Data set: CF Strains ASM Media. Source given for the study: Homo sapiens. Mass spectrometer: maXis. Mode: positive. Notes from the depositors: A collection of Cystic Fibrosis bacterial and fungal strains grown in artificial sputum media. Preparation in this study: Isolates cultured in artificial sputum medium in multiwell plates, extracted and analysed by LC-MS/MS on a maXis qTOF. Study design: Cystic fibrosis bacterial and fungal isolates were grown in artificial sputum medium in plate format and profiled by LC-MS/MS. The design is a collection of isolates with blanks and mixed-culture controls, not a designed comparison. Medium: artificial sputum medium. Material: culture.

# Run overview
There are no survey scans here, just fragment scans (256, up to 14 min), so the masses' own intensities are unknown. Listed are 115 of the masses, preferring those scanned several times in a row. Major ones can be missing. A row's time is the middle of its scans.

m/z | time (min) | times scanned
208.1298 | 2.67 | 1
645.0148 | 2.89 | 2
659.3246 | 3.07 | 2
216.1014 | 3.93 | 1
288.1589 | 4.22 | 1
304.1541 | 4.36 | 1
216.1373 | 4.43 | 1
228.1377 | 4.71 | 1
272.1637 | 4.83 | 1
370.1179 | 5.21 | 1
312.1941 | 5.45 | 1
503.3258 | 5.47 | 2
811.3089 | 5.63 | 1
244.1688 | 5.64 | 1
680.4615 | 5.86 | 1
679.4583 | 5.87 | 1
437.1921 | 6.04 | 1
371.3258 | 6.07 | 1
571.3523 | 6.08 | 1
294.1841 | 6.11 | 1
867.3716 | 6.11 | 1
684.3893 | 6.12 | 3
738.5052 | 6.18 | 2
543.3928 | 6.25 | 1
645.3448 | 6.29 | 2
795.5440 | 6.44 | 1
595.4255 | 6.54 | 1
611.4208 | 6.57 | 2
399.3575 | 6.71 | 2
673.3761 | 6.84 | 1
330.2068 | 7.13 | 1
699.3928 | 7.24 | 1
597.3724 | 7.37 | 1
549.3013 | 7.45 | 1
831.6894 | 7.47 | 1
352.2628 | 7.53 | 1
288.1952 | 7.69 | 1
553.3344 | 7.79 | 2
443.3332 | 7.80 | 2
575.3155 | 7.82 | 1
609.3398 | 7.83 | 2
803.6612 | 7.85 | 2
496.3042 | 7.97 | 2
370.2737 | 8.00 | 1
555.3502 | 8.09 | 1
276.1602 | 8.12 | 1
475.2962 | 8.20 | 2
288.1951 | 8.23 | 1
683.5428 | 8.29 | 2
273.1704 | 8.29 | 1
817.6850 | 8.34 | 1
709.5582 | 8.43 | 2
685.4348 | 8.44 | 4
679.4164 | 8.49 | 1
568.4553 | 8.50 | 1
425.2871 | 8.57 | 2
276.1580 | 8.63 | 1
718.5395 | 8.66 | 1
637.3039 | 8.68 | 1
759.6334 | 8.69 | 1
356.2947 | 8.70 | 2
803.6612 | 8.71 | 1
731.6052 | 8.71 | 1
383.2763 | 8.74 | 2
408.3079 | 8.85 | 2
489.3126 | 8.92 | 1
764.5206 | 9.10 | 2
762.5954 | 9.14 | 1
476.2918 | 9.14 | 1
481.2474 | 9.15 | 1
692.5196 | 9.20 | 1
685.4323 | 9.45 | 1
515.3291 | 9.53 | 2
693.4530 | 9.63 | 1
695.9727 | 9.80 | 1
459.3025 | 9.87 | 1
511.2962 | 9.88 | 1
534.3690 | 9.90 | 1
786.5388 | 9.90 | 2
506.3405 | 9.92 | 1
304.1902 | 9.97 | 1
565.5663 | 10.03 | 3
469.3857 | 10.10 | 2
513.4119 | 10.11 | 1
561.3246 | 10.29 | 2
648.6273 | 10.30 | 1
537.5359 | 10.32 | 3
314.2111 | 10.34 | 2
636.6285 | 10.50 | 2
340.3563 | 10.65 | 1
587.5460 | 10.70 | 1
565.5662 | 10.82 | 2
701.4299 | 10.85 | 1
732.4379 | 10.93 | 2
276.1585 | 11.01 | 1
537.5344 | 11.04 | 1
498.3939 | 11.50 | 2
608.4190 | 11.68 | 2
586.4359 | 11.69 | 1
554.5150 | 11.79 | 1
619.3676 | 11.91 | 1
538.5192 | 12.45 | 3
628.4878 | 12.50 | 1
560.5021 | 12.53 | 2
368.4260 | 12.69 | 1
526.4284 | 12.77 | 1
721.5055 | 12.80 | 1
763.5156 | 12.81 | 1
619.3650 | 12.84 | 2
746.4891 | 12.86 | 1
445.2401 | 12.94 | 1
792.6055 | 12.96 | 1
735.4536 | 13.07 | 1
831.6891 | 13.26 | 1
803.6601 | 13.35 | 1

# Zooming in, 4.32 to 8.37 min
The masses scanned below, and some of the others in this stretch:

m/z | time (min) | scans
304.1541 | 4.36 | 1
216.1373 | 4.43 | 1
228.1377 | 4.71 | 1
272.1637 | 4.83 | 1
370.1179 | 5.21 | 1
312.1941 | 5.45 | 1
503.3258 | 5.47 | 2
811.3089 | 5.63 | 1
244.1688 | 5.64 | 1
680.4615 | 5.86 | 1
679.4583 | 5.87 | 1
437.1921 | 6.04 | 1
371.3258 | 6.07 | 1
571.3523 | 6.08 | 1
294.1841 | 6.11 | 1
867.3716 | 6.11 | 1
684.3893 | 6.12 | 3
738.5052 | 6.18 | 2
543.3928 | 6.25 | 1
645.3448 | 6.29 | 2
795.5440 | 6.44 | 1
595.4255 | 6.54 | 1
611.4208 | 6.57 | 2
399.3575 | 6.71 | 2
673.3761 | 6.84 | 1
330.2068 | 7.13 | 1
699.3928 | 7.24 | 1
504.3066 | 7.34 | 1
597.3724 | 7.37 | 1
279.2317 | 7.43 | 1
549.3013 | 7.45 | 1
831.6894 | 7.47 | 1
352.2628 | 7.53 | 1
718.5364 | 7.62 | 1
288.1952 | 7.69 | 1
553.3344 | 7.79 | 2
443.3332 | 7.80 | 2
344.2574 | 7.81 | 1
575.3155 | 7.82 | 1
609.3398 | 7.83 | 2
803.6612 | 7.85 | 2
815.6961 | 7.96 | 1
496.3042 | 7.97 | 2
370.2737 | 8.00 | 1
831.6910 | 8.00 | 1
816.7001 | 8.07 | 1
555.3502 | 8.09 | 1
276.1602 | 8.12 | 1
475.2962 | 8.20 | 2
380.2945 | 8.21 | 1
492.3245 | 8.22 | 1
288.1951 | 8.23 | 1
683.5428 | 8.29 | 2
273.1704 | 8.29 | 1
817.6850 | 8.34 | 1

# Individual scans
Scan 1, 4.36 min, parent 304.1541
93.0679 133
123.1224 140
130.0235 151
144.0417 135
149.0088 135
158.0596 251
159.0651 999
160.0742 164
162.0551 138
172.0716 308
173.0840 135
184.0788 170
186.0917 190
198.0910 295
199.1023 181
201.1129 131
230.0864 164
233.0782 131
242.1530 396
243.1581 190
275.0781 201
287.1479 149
The ion is C17H22NO4+. (p = 0.93).
Possible structures for C17H21NO4 [M+H]+ (probability):
Hydromorphinol, CN1CCC23c4c5ccc(O)c4OC2C(O)CCC3(O)C1C5 0.10
something else 0.90
Annotated peaks:
158.0596 C10H8NO+
159.0651 C7H11O4+
162.0551 C9H8NO2+
186.0917 C12H12NO+
198.0910 C13H12NO+
201.1129 C10H17O4+
242.1530 C16H20NO+ (loss of CH2O3)

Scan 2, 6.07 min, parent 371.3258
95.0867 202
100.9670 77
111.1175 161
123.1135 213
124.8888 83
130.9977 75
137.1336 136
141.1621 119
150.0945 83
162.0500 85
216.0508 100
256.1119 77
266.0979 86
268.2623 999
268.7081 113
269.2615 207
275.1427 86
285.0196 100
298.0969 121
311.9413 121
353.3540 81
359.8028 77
The ion is C21H43N2O3+. (p = 0.92).
Annotated peaks:
95.0867 C7H11+
111.1175 C8H15+
137.1336 C10H17+
268.2623 C17H34NO+

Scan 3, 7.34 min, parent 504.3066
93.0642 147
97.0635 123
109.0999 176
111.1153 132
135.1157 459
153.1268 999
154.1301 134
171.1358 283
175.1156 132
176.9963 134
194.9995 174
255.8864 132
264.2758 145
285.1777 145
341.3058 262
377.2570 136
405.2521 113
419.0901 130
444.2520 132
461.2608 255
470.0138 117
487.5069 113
Likely the lipid LPE 18:0 (C23H48NO7P, [M+Na]+). A better scan would help confirm this. (p = 0.70).
Annotated peaks:
153.1268 C10H17O+
341.3058 C21H41O3+
444.2520 C20H40NNaO6P+ (loss of C3H8O)
461.2608 C21H43NaO7P+ (loss of C2H5N)

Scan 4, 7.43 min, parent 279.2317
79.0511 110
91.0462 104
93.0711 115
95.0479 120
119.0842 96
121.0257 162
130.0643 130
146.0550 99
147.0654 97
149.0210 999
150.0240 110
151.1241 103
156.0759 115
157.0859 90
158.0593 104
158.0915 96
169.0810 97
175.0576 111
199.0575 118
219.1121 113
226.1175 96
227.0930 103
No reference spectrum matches. Formula: undetermined. Small ions: 93.0711 C7H9+.

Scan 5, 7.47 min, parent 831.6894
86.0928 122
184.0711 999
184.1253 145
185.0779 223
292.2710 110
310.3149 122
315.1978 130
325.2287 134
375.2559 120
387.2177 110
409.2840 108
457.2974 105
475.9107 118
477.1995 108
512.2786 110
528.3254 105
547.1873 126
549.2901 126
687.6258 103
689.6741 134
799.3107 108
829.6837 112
Tentative composition C47H96N2O7P+. A better scan would help confirm this.

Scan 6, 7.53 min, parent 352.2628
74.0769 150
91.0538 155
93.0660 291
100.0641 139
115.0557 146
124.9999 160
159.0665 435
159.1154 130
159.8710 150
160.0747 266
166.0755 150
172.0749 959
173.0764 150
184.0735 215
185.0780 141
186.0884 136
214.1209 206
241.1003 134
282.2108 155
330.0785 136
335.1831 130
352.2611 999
The ion is C24H34NO+.

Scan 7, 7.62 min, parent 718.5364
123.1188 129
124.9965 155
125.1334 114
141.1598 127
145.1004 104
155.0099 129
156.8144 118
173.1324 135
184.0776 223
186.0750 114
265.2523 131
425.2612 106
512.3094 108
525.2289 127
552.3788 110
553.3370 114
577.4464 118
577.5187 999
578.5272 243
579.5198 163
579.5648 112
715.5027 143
Tentative composition C39H77NO8P+. (p = 0.89). Likely class: Glycerophospholipids.
Annotated peaks:
125.1334 C9H17+
145.1004 C11H13+
155.0099 C3H8O5P+
173.1324 C13H17+
186.0750 C8H12NO4+
265.2523 C18H33O+
577.5187 C37H69O4+
578.5272 C33H73NO4P+

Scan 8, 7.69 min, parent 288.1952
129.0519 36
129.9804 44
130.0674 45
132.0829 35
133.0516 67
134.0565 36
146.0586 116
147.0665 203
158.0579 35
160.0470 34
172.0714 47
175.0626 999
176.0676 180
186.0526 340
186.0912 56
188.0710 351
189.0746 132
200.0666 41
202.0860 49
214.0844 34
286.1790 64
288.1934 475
The ion is C18H26NO2+. (p = 1.00). Likely class: Quinolines and derivatives.
Annotated peaks:
186.0912 C12H12NO+
188.0710 C11H10NO2+
202.0860 C12H12NO2+ (loss of C6H14)
288.1934 C18H26NO2+ precursor

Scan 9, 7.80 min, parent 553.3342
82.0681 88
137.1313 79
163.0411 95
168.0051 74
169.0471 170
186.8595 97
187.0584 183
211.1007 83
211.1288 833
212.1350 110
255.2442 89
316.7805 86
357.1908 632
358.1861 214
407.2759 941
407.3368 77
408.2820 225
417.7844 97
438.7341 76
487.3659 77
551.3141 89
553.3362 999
C28H50NaO9+; most likely C28H50O9 as [M+Na]+. No structure assigned. (p = 0.93).
Possible structures for C28H50O9 [M+Na]+ (probability):
CCCCCCC=CCC(CC(=O)OC(CCCCCCC)CC(=O)O)OC1OC(C)C(O)C(O)C1O 0.12
CCCCCCCC=CC(CC(=O)O)OC(=O)CC(CCCCCCC)OC1OC(C)C(O)C(O)C1O (in silico) 0.11
something else 0.77
Annotated peaks:
169.0471 C6H10NaO4+
187.0584 C6H12NaO5+
211.1288 C10H20NaO3+
407.2759 C22H40NaO5+
407.3368 C22H47O6+
553.3362 C28H50NaO9+ precursor

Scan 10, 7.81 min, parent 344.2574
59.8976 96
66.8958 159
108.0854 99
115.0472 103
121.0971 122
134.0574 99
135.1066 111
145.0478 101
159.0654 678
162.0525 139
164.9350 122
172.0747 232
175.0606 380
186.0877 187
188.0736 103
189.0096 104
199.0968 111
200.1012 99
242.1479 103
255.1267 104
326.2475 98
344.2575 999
Tentative composition C22H34NO2+. Some main peaks are unassigned, so the spectrum may be mixed.

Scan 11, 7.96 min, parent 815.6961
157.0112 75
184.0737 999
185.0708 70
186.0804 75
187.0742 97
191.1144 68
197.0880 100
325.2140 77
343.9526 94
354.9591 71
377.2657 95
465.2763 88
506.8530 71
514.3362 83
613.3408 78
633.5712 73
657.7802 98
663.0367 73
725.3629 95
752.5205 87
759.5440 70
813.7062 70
Fragments are those of a sphingomyelin. Mass fits SM 42:1;O2, C47H95N2O6P, as [M+H]+. Only the total of carbons and double bonds is known.
Annotated peaks:
184.0737 C5H15NO4P+
185.0708 C11H9N2O+
633.5712 C36H78N2O4P+

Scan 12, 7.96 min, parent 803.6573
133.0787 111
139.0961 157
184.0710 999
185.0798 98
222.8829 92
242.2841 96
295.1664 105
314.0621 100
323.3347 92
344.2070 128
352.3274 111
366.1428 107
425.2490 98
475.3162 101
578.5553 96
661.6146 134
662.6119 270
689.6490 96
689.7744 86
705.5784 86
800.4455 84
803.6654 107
Tentative composition C45H92N2O7P+. A better scan would help confirm this.

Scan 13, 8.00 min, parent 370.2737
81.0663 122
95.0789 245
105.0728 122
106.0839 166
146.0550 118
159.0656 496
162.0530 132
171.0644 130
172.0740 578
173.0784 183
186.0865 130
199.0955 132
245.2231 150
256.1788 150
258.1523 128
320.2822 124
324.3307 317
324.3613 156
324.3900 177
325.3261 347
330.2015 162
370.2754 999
Tentative composition C24H36NO2+. A better scan would help confirm this. Some main peaks are unassigned, so the spectrum may be mixed.

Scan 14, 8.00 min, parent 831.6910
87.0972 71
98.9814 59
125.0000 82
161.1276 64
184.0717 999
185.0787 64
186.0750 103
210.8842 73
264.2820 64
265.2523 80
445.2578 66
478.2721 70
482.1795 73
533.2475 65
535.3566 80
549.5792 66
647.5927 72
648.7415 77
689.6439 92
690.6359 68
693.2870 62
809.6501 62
A weak lead: SM 42:1;O3, C47H95N2O7P, [M+H]+. (p = 0.58).
Annotated peaks:
125.0000 C2H6O4P+
161.1276 C7H17N2O2+
265.2523 C18H33O+
648.7415 C45H94N+

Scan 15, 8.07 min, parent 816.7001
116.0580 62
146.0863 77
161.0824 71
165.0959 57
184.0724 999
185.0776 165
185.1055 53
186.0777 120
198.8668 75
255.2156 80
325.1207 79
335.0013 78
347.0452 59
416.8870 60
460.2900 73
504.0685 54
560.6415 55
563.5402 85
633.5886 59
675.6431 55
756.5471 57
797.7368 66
A weak lead: SM 42:1;O2, C47H95N2O6P, [M+H]+. The selected precursor is its M+1 isotope peak. (p = 0.52)

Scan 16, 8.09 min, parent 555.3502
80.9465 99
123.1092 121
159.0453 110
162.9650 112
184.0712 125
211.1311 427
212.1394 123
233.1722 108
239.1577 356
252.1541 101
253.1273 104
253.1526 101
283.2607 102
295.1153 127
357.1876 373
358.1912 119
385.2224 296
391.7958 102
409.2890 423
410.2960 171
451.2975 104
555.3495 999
The ion is C28H52NaO9+. A better scan would help confirm this.

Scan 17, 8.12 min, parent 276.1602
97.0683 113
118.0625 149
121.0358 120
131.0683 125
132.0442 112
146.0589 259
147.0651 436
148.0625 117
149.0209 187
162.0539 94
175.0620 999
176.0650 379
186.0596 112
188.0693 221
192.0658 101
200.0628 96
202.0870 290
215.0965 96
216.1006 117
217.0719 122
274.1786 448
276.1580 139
C16H22NO3+; most likely C16H21NO3 as [M+H]+. No structure assigned. (p = 0.92).
Annotated peaks:
132.0442 C8H6NO+
146.0589 C9H8NO+
162.0539 C9H8NO2+
188.0693 C11H10NO2+ (loss of C5H12O)
192.0658 C10H10NO3+ (loss of C6H12)
202.0870 C12H12NO2+ (loss of C4H10O)
216.1006 C13H14NO2+ (loss of C3H8O)
276.1580 C16H22NO3+ precursor

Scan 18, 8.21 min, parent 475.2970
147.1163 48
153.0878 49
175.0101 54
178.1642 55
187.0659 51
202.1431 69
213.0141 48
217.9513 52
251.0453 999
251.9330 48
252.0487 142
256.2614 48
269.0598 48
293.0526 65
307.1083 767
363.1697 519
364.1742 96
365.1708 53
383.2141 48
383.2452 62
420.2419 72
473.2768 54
C28H44O4P+; most likely C28H43O4P as [M+H]+. No structure assigned. A better scan would help confirm this. (p = 0.72).
Possible structures for C28H43O4P [M+H]+ (probability):
CC(C)(C)CC(C)(C)c1ccc(OP(=O)(O)Oc2ccc(C(C)(C)CC(C)(C)C)cc2)cc1 0.21
bis(4-tert-butylphenyl) 2-ethylhexyl phosphate, CCCCC(CC)COP(=O)(Oc1ccc(C(C)(C)C)cc1)Oc1ccc(C(C)(C)C)cc1 0.13
something else 0.66
Annotated peaks:
147.1163 C11H15+
251.0453 C12H12O4P+
307.1083 C16H20O4P+
363.1697 C20H28O4P+

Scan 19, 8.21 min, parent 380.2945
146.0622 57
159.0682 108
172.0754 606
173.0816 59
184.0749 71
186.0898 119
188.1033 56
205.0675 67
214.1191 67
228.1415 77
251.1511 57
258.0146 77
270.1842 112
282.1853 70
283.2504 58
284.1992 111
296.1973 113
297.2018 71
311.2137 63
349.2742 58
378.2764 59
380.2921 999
Tentative composition C26H38NO+. (p = 0.60).
Annotated peaks:
172.0754 C11H10NO+
184.0749 C12H10NO+
186.0898 C12H12NO+
270.1842 C18H24NO+
282.1853 C19H24NO+ (loss of C7H14)
284.1992 C19H26NO+ (loss of C7H12)
380.2921 C26H38NO+ precursor

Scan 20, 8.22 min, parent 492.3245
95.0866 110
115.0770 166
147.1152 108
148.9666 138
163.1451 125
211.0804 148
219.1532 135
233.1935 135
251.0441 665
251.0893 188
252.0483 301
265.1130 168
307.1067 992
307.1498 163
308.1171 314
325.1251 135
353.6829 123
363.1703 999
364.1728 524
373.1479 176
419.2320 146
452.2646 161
Appears at about the same time as scan 18, and together they fit one molecule, C28H43O4P, as [M+H]+ there and [M+NH4]+ here. From this scan alone: Tentative composition C30H42N3O3+. A better scan would help confirm this. (p = 0.75).
Annotated peaks:
95.0866 C7H11+
163.1451 C7H19N2O2+
307.1067 C18H15N2O3+
363.1703 C22H23N2O3+
419.2320 C26H31N2O3+ (loss of C4H11N)

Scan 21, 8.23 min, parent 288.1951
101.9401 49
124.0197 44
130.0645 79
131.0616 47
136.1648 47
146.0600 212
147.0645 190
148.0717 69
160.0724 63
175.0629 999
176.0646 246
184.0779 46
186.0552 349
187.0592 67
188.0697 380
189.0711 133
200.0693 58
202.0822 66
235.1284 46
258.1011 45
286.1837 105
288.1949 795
The ion is C18H26NO2+. A better scan would help confirm this. (p = 0.91).
Annotated peaks:
130.0645 C9H8N+
146.0600 C9H8NO+
188.0697 C11H10NO2+
288.1949 C18H26NO2+ precursor

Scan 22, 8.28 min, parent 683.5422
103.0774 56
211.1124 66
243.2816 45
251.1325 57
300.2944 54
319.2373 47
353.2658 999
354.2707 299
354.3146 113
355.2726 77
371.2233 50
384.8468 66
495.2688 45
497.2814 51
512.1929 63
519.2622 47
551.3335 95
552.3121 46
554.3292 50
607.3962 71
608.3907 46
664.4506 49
The ion is C38H76NaO8+. A better scan would help confirm this. (p = 0.90).
Annotated peaks:
211.1124 C15H15O+

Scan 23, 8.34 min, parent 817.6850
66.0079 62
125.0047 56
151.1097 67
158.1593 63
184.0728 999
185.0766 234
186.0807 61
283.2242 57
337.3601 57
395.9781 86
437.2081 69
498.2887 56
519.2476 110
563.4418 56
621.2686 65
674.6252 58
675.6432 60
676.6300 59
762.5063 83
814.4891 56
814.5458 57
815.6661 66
Likely the lipid PC O-38:2 (C46H90NO7P, [M+NH4]+). A better scan would help confirm this. (p = 0.71).
Annotated peaks:
184.0728 C5H15NO4P+
337.3601 C22H45N2+
563.4418 C31H64O6P+

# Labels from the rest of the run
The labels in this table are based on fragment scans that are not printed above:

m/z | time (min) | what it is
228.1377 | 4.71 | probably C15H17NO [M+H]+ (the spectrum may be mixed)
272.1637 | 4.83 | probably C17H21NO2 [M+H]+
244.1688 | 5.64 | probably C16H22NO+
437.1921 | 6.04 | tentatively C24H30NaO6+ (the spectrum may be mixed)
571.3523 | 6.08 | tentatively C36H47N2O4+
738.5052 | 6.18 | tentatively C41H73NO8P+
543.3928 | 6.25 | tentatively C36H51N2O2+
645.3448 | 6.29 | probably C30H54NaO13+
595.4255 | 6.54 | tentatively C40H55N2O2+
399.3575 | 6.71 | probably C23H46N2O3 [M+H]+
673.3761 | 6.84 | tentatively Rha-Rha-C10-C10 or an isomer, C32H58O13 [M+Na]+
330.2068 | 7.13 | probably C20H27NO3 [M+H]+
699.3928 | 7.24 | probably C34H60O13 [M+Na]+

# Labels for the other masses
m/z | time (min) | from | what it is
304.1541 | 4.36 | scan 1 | C17H22NO4+
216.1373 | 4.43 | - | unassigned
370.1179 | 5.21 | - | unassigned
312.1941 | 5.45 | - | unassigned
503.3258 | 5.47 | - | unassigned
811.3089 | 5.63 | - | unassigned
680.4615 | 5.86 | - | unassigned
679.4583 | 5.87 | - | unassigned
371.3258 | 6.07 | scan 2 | C21H43N2O3+
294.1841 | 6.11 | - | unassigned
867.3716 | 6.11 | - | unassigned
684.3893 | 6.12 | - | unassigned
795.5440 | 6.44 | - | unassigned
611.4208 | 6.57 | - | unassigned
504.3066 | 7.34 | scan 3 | likely LPE 18:0, C23H48NO7P [M+Na]+
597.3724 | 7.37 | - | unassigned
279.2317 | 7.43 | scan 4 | unassigned
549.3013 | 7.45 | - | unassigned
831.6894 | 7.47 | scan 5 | tentatively C47H96N2O7P+
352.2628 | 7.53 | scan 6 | probably C24H34NO+
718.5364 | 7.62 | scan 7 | tentatively C39H77NO8P+
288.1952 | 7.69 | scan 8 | C18H26NO2+
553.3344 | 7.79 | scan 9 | probably C28H50O9 [M+Na]+
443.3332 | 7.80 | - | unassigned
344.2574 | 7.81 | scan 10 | tentatively C22H34NO2+ (the spectrum may be mixed)
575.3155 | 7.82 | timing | probably [M+2Na-H]+ of the molecule that gives 553.3344 (C28H50O9)
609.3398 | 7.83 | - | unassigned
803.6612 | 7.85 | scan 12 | tentatively C45H92N2O7P+
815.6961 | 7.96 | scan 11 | SM 42:1;O2, C47H95N2O6P [M+H]+
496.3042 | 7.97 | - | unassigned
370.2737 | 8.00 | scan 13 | tentatively C24H36NO2+ (the spectrum may be mixed)
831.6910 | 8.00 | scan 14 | tentatively SM 42:1;O3, C47H95N2O7P [M+H]+
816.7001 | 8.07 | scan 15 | perhaps an isotope peak of C47H96N2O6P+
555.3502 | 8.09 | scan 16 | probably C28H52NaO9+
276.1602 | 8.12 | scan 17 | probably C16H21NO3 [M+H]+
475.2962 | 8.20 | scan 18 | probably C28H43O4P [M+H]+
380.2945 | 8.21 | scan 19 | tentatively C26H38NO+
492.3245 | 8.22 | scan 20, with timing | tentatively C30H42N3O3+, though it may just be [M+NH4]+ of the molecule that gives 475.2962 (C28H43O4P)
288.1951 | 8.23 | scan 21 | probably C18H26NO2+
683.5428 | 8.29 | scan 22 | probably C38H76NaO8+
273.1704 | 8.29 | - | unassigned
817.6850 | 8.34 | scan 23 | likely PC O-38:2, C46H90NO7P [M+NH4]+

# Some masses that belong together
- At 7.79 min, 2 masses probably come from one molecule, C28H50O9: 553.3344 [M+Na]+ and 575.3155 [M+2Na-H]+.